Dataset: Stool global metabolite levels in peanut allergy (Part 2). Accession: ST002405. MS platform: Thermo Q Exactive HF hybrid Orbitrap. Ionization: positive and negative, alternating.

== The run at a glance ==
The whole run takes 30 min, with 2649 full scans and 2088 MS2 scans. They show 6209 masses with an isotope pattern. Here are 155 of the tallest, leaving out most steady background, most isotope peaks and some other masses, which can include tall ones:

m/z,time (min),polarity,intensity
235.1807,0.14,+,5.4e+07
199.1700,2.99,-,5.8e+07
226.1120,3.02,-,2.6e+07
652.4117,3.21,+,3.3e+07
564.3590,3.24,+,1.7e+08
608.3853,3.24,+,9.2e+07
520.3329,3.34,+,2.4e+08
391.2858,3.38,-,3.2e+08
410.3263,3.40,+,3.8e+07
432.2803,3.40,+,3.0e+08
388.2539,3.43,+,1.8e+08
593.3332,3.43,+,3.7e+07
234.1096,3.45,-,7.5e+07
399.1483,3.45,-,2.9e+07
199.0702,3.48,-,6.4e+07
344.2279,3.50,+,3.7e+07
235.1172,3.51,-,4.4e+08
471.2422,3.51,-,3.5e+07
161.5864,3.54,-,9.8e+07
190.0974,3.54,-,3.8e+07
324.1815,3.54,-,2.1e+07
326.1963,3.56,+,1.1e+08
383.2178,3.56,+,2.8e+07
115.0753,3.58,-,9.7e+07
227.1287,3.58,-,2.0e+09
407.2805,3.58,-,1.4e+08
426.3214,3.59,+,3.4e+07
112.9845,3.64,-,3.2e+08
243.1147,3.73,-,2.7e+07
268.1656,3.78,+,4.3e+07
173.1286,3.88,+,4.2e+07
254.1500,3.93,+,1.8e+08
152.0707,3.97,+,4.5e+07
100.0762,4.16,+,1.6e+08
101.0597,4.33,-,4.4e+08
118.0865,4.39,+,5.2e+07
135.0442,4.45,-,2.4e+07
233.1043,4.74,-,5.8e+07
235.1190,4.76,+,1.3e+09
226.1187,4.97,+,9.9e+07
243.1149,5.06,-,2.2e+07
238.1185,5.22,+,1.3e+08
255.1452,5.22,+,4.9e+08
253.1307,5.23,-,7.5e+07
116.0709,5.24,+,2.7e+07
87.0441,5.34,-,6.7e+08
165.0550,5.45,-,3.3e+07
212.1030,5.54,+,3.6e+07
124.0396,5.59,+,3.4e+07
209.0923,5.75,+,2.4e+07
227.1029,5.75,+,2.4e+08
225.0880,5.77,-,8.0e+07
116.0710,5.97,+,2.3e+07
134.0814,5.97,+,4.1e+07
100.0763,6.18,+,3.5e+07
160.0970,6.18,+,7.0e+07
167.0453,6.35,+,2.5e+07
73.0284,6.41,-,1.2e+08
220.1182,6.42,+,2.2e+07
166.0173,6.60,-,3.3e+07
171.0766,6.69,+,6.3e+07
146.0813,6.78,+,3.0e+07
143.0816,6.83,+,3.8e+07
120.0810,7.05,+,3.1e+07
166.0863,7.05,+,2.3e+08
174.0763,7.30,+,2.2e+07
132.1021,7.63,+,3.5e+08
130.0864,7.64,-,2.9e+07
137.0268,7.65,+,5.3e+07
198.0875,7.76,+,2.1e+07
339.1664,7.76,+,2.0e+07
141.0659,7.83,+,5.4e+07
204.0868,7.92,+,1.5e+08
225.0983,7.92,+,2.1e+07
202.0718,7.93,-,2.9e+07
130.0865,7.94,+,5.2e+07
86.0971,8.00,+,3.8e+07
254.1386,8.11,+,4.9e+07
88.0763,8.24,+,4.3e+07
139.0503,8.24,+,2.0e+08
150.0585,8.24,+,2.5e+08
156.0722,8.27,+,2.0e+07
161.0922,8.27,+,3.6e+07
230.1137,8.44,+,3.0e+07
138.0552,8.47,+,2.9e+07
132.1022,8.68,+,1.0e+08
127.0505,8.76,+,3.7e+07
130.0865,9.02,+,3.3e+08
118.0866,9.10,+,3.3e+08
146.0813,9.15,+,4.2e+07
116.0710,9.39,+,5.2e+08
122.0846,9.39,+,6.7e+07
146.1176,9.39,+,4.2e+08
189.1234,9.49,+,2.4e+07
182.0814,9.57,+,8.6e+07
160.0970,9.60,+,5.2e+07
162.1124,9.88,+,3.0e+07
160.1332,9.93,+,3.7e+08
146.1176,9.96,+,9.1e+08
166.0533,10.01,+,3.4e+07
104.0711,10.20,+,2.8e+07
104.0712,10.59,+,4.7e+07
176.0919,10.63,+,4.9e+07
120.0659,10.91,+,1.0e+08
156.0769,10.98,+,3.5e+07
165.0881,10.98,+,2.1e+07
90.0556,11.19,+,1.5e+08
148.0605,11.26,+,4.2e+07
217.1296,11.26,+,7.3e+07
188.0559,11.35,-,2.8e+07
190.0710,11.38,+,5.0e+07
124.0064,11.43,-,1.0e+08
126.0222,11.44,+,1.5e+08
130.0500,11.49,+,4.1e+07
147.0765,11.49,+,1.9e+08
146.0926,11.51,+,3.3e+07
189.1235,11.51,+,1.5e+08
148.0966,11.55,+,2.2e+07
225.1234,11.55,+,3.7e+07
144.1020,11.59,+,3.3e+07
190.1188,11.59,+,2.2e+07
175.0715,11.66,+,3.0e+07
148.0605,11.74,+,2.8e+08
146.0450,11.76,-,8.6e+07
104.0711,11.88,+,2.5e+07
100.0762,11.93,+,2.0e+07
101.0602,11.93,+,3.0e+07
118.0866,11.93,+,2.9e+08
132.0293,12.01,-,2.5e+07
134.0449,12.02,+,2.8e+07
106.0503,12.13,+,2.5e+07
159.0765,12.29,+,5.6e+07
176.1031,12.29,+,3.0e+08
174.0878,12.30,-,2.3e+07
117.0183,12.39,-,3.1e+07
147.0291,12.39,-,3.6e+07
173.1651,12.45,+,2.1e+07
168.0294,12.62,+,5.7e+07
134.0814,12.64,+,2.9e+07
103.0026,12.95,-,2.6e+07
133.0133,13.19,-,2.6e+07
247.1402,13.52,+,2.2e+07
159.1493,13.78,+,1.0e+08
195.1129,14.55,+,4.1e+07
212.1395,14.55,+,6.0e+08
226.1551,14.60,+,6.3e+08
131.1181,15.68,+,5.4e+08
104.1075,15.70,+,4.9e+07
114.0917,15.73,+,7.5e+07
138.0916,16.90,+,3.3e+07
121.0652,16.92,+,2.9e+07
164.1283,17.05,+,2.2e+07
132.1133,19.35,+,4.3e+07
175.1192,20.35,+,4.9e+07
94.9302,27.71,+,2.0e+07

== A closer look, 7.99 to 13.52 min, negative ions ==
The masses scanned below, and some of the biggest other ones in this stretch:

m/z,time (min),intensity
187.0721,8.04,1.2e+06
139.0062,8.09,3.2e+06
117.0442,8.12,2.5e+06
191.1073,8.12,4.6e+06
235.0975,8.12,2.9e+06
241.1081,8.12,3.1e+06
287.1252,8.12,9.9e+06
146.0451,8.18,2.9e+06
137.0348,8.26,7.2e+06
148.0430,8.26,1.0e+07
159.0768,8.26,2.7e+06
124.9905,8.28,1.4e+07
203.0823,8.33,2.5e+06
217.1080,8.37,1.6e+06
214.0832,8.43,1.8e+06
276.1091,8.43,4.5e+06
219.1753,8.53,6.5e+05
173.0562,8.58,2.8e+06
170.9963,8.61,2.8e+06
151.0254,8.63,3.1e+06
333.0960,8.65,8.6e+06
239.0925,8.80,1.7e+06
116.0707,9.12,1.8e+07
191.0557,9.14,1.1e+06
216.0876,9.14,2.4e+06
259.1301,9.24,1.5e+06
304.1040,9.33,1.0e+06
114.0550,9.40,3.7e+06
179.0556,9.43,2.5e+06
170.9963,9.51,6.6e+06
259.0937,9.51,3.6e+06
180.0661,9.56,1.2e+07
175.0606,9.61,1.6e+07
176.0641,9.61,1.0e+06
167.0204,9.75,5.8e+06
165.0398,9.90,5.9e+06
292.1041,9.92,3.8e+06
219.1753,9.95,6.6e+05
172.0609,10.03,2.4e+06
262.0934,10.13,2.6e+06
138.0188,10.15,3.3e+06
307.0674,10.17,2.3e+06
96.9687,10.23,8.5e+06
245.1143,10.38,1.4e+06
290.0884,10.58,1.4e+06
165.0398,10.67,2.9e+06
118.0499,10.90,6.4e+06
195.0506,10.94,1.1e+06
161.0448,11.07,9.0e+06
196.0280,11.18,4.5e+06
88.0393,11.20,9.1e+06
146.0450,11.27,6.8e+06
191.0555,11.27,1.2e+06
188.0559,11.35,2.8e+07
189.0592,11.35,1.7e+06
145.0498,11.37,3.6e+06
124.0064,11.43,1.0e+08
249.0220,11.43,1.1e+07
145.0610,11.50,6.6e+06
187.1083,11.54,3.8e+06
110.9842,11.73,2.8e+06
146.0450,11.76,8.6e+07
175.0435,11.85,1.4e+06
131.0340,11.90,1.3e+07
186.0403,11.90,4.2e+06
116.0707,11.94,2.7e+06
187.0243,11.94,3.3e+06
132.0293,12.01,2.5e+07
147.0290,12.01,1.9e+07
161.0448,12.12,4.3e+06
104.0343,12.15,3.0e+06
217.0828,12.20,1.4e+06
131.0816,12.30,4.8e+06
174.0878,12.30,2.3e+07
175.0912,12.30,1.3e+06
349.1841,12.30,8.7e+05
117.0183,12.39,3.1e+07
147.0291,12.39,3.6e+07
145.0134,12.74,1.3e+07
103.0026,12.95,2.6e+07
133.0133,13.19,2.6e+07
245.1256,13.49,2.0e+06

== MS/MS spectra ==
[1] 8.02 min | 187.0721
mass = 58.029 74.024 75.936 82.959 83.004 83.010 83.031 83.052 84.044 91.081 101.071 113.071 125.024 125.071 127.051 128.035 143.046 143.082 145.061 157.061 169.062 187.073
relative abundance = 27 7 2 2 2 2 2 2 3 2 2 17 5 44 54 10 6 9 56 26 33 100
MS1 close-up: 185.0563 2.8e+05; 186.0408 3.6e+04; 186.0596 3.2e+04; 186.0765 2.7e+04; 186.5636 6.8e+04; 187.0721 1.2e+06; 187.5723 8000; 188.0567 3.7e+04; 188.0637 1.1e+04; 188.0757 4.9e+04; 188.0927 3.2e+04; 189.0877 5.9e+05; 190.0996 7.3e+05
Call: Composition C7H11N2O4-; not identified further.

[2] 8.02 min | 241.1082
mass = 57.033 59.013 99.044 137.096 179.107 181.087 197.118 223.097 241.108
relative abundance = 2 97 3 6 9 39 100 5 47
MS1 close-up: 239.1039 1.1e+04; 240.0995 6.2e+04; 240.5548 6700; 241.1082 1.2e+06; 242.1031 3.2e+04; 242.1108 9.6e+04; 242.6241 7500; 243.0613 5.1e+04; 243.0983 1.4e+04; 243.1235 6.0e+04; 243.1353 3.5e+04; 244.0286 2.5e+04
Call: Mass differences fit CO2 to 197.118, C2H4O2 to 181.087.

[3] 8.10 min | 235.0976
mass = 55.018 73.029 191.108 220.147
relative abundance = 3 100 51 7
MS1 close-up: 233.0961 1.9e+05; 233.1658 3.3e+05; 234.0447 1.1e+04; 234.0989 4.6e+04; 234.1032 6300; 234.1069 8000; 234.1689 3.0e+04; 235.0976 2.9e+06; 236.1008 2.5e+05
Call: Composition C13H15O4-; not identified further.

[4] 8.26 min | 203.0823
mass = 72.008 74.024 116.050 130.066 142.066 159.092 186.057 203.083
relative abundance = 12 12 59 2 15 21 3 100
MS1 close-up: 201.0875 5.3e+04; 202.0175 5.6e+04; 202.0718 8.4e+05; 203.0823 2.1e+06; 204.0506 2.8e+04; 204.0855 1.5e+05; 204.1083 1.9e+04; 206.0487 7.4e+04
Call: Tentative composition C11H11N2O2-. This spectrum alone may not be enough to confirm it.

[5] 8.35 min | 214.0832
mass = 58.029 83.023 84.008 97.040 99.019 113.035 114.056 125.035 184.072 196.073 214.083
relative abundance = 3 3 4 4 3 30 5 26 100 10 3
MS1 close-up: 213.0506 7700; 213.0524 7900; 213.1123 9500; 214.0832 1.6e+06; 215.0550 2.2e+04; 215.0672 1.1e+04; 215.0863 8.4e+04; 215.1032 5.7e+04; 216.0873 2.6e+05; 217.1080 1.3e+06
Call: Mass differences fit H2O to 196.073, CH2O to 184.072.

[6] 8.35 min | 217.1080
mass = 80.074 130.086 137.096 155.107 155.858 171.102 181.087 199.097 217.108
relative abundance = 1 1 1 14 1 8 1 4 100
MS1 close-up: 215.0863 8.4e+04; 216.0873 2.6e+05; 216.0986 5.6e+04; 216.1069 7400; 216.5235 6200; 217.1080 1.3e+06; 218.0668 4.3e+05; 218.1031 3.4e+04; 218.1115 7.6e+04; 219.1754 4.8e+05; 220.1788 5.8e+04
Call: Mass differences fit H2O to 199.097, CH2O2 to 171.102.

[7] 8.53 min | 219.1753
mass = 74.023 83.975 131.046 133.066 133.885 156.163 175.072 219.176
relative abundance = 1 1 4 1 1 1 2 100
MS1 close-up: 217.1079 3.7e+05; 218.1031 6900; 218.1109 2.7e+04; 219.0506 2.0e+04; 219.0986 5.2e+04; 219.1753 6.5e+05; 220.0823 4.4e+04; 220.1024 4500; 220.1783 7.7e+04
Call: Tentative composition C15H23O-. This scan alone may not settle the call.

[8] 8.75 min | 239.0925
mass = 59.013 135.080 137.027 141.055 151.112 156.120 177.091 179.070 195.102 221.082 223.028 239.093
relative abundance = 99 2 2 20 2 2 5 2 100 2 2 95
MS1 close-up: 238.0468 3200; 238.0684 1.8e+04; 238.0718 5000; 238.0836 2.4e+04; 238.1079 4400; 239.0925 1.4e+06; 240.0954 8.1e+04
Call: Tentative composition C12H15O5-. This spectrum alone may not be enough to confirm it.

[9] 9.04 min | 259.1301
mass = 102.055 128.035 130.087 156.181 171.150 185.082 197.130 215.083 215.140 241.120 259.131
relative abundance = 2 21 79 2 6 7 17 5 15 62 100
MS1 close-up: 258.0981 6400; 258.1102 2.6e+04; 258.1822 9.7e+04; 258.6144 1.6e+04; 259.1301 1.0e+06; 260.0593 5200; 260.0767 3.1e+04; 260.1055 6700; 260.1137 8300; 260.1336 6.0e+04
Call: Composition C11H19N2O5-; not identified further. This scan alone may not settle the call. Estimated probability 0.98.
Peaks: 130.087: C6H12NO2- | 171.150: C9H19N2O- (C2O4 lost) | 185.082: C9H13O4- (C2H6N2O lost) | 197.130: C10H17N2O2- (CH2O3 lost) | 215.140: C10H19N2O3- (CO2 lost) | 241.120: C11H17N2O4- (H2O lost) | 259.131: C11H19N2O5- (precursor)

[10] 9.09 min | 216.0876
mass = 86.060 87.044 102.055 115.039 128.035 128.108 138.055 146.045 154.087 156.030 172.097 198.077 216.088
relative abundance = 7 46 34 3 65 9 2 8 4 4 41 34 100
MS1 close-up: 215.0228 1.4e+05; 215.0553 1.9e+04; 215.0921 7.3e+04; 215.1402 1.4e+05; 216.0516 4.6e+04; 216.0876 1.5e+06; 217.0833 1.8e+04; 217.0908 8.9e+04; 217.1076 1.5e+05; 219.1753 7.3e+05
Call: Ion C9H14NO5-, likely [M-H]- of C9H15NO5; structure open. This scan alone may not settle the call. Estimated probability 0.75.
Candidates for C9H15NO5 [M-H]-, with the chance of each: 2-(butanoylamino)pentanedioic acid, CCCC(=O)NC(CCC(=O)O)C(=O)O, p=0.24 | 2-(2-methylpropanoylamino)pentanedioic acid, CC(C)C(=O)NC(CCC(=O)O)C(=O)O (in silico), p=0.06 | not listed, p=0.70
Peaks: 115.039: C5H7O3- | 128.035: C5H6NO3- (C4H8O2 lost) | 128.108: C7H14NO- (C2O4 lost) | 146.045: C5H8NO4- (C4H6O lost) | 154.087: C8H12NO2- (CH2O3 lost) | 156.030: C6H6NO4- (C3H8O lost) | 172.097: C8H14NO3- (CO2 lost) | 198.077: C9H12NO4- (H2O lost) | 216.088: C9H14NO5- (precursor)

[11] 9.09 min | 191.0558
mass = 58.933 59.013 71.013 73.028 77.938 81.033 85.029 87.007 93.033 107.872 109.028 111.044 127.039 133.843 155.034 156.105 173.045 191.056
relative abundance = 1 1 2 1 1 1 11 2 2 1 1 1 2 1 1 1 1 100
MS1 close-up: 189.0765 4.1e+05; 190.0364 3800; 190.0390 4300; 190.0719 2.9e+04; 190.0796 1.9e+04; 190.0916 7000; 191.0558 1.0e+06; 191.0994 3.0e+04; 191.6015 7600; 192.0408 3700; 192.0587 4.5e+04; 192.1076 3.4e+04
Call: Tentative composition C7H11O6-. This spectrum alone may not be enough to confirm it.

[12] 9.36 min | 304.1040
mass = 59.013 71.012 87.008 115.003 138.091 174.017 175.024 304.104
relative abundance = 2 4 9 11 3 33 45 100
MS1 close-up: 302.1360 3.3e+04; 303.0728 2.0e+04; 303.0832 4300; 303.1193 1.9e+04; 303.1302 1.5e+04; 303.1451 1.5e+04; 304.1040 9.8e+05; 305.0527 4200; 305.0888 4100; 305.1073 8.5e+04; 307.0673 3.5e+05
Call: Tentative composition C12H18NO8-. Estimated probability 0.54.
Candidates for C12H19NO8 [M-H]-, with the chance of each: CCCC=CNC(=O)OC1OC(C(=O)O)C(O)C(O)C1O, p=0.13 | not listed, p=0.87
Peaks: 174.017: C6H6O6-• | 175.024: C6H7O6- | 304.104: C12H18NO8- (precursor)

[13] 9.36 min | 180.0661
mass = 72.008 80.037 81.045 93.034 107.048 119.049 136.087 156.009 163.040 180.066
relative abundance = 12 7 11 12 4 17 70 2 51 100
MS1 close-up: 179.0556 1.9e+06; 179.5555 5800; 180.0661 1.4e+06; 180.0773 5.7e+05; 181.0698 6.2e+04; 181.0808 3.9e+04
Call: [M-H]- of C9H11NO3, probably Tyrosine, NC(Cc1ccc(O)cc1)C(=O)O.

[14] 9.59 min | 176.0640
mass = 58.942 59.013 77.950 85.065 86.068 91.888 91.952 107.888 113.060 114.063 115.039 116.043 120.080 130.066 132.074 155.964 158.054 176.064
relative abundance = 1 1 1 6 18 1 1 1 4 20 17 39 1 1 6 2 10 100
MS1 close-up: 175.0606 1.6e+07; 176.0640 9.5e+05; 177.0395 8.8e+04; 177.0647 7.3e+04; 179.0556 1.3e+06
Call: Mass differences fit H2O to 158.054, CO2 to 132.074, C2H4O2 to 116.043.

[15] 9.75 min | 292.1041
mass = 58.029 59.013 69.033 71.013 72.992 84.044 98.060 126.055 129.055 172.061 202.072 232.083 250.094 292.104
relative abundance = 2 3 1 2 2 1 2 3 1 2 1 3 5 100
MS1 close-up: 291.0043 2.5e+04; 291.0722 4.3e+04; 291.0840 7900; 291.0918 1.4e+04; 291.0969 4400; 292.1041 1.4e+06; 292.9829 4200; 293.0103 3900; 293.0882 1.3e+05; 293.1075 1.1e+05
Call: Composition C11H18NO8-; not identified further.

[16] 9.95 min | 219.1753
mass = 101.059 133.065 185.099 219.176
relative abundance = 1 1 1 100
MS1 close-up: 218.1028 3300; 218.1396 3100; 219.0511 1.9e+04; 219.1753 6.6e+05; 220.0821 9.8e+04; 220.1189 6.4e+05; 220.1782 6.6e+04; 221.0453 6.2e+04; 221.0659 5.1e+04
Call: Tentative composition C15H23O-. This scan alone may not settle the call.

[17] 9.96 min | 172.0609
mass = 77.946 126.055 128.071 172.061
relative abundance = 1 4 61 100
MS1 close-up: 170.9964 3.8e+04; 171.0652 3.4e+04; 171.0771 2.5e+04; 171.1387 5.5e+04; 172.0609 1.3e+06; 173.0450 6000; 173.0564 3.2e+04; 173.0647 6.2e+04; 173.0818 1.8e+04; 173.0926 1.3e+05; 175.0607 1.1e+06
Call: Composition C7H10NO4-; not identified further. This scan alone may not settle the call.

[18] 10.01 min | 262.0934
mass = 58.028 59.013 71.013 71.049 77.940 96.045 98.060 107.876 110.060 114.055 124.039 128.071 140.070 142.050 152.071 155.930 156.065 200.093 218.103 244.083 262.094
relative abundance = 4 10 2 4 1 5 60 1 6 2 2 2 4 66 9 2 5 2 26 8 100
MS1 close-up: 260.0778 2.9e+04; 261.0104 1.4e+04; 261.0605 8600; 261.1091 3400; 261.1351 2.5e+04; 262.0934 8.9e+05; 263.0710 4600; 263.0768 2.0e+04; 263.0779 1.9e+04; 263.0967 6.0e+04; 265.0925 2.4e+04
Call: Tentative composition C10H16NO7-. Another ion of the same compound would help confirm this.

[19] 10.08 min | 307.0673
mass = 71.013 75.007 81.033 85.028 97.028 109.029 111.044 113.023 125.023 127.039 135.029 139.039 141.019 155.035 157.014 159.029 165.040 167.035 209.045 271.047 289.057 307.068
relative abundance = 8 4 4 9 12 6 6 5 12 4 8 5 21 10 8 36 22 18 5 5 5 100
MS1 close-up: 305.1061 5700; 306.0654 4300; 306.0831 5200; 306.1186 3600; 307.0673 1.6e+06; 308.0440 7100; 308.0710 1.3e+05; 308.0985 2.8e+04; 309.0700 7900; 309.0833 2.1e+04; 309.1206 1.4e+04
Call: Tentative composition C11H15O10-. Estimated probability 0.85.
Peaks: 111.044: C6H7O2- | 141.019: C6H5O4- | 155.035: C7H7O4- | 157.014: C6H5O5- | 159.029: C6H7O5- | 165.040: C5H9O6- | 167.035: C8H7O4- | 209.045: C10H9O5- | 271.047: C11H11O8- (2 H2O lost) | 289.057: C11H13O9- (H2O lost) | 307.068: C11H15O10- (precursor)

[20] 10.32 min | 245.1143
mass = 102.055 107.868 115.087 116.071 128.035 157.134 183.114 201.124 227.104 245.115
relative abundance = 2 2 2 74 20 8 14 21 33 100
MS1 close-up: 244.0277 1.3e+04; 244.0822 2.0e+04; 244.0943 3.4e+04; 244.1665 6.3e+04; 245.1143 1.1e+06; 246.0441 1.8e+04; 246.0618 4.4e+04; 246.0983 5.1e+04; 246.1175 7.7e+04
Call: Val-Glu, C10H18N2O5, [M-H]-, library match (level 2). SMILES CC(C)C(N)C(=O)NC(CCC(=O)O)C(=O)O.
Peaks: 128.035: C5H6NO3- | 157.134: C8H17N2O- (C2O4 lost) | 183.114: C9H15N2O2- (CH2O3 lost) | 201.124: C9H17N2O3- (CO2 lost) | 227.104: C10H15N2O4- (H2O lost) | 245.115: C10H17N2O5- (precursor)

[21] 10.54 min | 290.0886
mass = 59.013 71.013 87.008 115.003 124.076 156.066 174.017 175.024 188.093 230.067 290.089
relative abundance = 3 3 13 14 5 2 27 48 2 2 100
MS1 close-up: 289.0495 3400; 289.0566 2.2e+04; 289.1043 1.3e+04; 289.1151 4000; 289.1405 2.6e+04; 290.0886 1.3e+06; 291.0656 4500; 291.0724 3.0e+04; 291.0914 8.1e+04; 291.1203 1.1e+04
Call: Ion C11H16NO8-, likely [M-H]- of C11H17NO8; structure open. Estimated probability 0.80.
Peaks: 174.017: C6H6O6-• | 175.024: C6H7O6- | 188.093: C8H14NO4- | 230.067: C9H12NO6- (C2H4O2 lost) | 290.089: C11H16NO8- (precursor)

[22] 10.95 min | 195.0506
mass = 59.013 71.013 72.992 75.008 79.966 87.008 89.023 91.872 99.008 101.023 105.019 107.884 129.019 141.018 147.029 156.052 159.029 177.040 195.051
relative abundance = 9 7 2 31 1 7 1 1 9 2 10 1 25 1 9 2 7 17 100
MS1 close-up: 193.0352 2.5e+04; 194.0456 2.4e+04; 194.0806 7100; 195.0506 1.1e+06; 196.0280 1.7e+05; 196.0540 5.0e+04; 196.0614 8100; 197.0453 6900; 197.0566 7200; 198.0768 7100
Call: Tentative composition C6H11O7-. This spectrum alone may not be enough to confirm it.

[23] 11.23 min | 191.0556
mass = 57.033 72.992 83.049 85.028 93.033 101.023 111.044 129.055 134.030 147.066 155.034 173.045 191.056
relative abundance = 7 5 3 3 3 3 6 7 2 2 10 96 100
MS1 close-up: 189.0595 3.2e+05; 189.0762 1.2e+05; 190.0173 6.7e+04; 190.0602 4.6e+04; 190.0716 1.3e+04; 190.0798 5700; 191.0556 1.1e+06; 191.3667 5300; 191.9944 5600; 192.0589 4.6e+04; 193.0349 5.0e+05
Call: Composition C7H11O6-; not identified further. Possibly formed in the source. Estimated probability 0.97.
Peaks: 173.045: C7H9O5- (H2O lost) | 191.056: C7H11O6- (precursor)

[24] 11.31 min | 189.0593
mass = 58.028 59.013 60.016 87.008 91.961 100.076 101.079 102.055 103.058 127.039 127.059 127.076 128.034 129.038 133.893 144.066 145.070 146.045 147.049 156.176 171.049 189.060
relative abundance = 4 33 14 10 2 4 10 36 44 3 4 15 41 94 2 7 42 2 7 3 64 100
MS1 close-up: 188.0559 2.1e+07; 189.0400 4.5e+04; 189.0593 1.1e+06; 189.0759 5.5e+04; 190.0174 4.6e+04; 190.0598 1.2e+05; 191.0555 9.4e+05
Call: Candidate ion formulas, none certain: C8H13O3S-, score 0.71. Top candidate: [M-H]- of C8H14O3S. If C8H13O3S-: fragments: 171.049 C8H11O2S-, 147.049 C6H11O2S-, 145.070 C7H13OS-, 129.038 C6H9OS-, 127.076 C7H11O2-, 127.059 C7H11S-, 103.058 C5H11S-. Mass differences fit H2O to 171.049, CO2 to 145.070, C2H4O2 to 129.038, C3H2O3 to 103.058.

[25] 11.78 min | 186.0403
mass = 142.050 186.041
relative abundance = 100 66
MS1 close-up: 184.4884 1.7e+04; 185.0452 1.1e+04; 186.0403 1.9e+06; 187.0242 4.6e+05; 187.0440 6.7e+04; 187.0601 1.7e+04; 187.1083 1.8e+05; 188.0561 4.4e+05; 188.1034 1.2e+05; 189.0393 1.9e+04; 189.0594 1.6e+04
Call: Ion C7H8NO5-, likely [M-H]- of C7H9NO5; structure open. This scan alone may not settle the call. Estimated probability 0.88.
Candidates for C7H9NO5 [M-H]-, with the chance of each: 6-oxopiperidine-2,4-dicarboxylic acid, O=C1CC(C(=O)O)CC(C(=O)O)N1, p=0.17 | 6-oxopiperidine-2,3-dicarboxylic acid, O=C1CCC(C(=O)O)C(C(=O)O)N1, p=0.06 | O=C(O)C(=O)C1CNC(C(=O)O)C1 (in silico), p=0.03 | not listed, p=0.74
Peaks: 142.050: C6H8NO3- (CO2 lost) | 186.041: C7H8NO5- (precursor)

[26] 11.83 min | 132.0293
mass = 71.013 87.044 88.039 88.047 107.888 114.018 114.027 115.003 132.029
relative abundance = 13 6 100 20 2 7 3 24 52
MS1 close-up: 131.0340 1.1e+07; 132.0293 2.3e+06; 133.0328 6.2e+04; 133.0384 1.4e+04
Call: Mass differences fit NH3 to 115.003, CO2 to 88.039.

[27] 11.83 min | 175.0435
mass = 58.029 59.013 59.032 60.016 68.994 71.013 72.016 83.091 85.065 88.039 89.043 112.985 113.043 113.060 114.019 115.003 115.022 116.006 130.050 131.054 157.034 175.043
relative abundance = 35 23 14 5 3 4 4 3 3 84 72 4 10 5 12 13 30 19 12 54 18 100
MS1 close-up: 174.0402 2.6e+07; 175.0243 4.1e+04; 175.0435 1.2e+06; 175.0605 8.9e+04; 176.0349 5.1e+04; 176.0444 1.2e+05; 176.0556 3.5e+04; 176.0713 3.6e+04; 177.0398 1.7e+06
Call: Mass differences fit H2O to 157.034, CO2 to 131.054, C2H4O2 to 115.022, C3H2O3 to 89.043.

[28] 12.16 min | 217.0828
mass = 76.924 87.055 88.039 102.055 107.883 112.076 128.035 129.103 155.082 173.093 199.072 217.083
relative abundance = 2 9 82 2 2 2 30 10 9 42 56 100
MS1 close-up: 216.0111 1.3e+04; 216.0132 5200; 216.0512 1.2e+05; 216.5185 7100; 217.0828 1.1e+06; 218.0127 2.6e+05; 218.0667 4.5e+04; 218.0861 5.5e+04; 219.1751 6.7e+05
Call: Mass differences fit H2O to 199.072, CO2 to 173.093, C5H7NO3 to 88.039. Small ions: 173.093 C7H13N2O3-.

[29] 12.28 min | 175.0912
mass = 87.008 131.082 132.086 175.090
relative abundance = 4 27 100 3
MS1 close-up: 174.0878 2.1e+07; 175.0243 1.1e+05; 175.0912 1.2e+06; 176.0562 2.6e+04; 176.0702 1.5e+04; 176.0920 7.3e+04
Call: Candidate ion formulas, none certain: C7H15N2OS-, score 0.09. Mass differences fit HNCO to 132.086.

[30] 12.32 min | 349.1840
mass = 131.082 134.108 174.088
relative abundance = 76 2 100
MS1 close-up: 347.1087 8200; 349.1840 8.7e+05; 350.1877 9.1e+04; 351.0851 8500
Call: Composition C12H25N6O6-; not identified further. This scan alone may not settle the call. Estimated probability 0.96.
Peaks: 174.088: C6H12N3O3-

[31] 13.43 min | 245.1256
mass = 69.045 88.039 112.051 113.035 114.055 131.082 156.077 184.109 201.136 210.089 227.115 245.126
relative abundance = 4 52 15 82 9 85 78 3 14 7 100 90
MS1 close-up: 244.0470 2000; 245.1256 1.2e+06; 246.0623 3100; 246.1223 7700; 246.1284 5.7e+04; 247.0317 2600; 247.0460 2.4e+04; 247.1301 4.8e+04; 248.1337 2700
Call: Composition C9H17N4O4-; not identified further. Estimated probability 1.00. Class: Carboxylic acids and derivatives.
Peaks: 156.077: C6H10N3O2- (C3H7NO2 lost) | 201.136: C8H17N4O2- (CO2 lost) | 210.089: C9H12N3O3- (H2O + NH3 lost) | 227.115: C9H15N4O3- (H2O lost) | 245.126: C9H17N4O4- (precursor)

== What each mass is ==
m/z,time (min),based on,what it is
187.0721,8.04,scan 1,probably C7H11N2O4-
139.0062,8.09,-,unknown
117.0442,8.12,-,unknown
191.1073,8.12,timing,probably an in-source fragment of the molecule that gives 235.0975 (C13H15O4-)
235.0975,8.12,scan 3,probably C13H15O4-
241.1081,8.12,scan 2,unknown
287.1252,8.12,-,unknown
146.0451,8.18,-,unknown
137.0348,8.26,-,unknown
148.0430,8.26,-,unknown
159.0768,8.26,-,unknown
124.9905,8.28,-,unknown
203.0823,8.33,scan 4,tentatively C11H11N2O2-
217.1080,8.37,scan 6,unknown
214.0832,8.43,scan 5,unknown
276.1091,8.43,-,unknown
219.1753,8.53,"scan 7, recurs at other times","tentatively C15H23O- (perhaps background, or a peak's tail)"
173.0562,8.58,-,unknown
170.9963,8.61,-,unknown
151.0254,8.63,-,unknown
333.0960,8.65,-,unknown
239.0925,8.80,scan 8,tentatively C12H15O5-
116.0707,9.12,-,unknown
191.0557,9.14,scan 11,tentatively C7H11O6-
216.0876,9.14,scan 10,probably C9H15NO5 [M-H]-
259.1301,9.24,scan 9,probably C11H19N2O5-
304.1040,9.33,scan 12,tentatively C12H18NO8-
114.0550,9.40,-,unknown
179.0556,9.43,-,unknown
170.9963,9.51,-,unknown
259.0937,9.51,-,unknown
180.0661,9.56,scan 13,"likely Tyrosine, C9H11NO3 [M-H]-"
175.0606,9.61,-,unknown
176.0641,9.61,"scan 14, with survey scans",probably an isotope peak of 175.0606
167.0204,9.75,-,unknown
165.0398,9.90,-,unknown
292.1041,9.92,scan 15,probably C11H18NO8-
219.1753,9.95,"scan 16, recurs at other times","tentatively C15H23O- (perhaps background, or a peak's tail)"
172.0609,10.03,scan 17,probably C7H10NO4-
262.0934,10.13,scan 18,tentatively C10H16NO7-
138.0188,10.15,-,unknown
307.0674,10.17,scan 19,tentatively C11H15O10-
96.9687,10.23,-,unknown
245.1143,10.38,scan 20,"putatively Val-Glu, C10H18N2O5 [M-H]-"
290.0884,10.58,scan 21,probably C11H17NO8 [M-H]-
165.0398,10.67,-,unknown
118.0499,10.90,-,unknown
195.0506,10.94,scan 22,tentatively C6H11O7-
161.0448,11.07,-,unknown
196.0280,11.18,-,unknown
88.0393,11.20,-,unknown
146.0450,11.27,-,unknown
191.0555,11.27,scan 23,probably C7H11O6-
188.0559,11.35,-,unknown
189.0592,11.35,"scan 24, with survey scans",probably an isotope peak of 188.0559
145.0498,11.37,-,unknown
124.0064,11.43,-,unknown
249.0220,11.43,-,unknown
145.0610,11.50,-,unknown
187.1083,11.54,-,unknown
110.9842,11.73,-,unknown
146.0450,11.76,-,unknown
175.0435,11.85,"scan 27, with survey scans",probably an isotope peak of 174.0402
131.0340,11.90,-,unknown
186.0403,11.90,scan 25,probably C7H9NO5 [M-H]-
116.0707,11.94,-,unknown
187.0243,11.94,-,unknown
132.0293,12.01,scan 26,unknown
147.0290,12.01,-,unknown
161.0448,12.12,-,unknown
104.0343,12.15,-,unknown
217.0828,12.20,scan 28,unknown
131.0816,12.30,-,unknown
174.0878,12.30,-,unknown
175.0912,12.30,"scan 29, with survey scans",probably an isotope peak of 174.0878
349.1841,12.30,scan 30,probably C12H25N6O6-
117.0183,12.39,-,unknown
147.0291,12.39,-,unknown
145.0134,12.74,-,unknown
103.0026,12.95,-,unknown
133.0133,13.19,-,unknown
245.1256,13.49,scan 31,C9H17N4O4-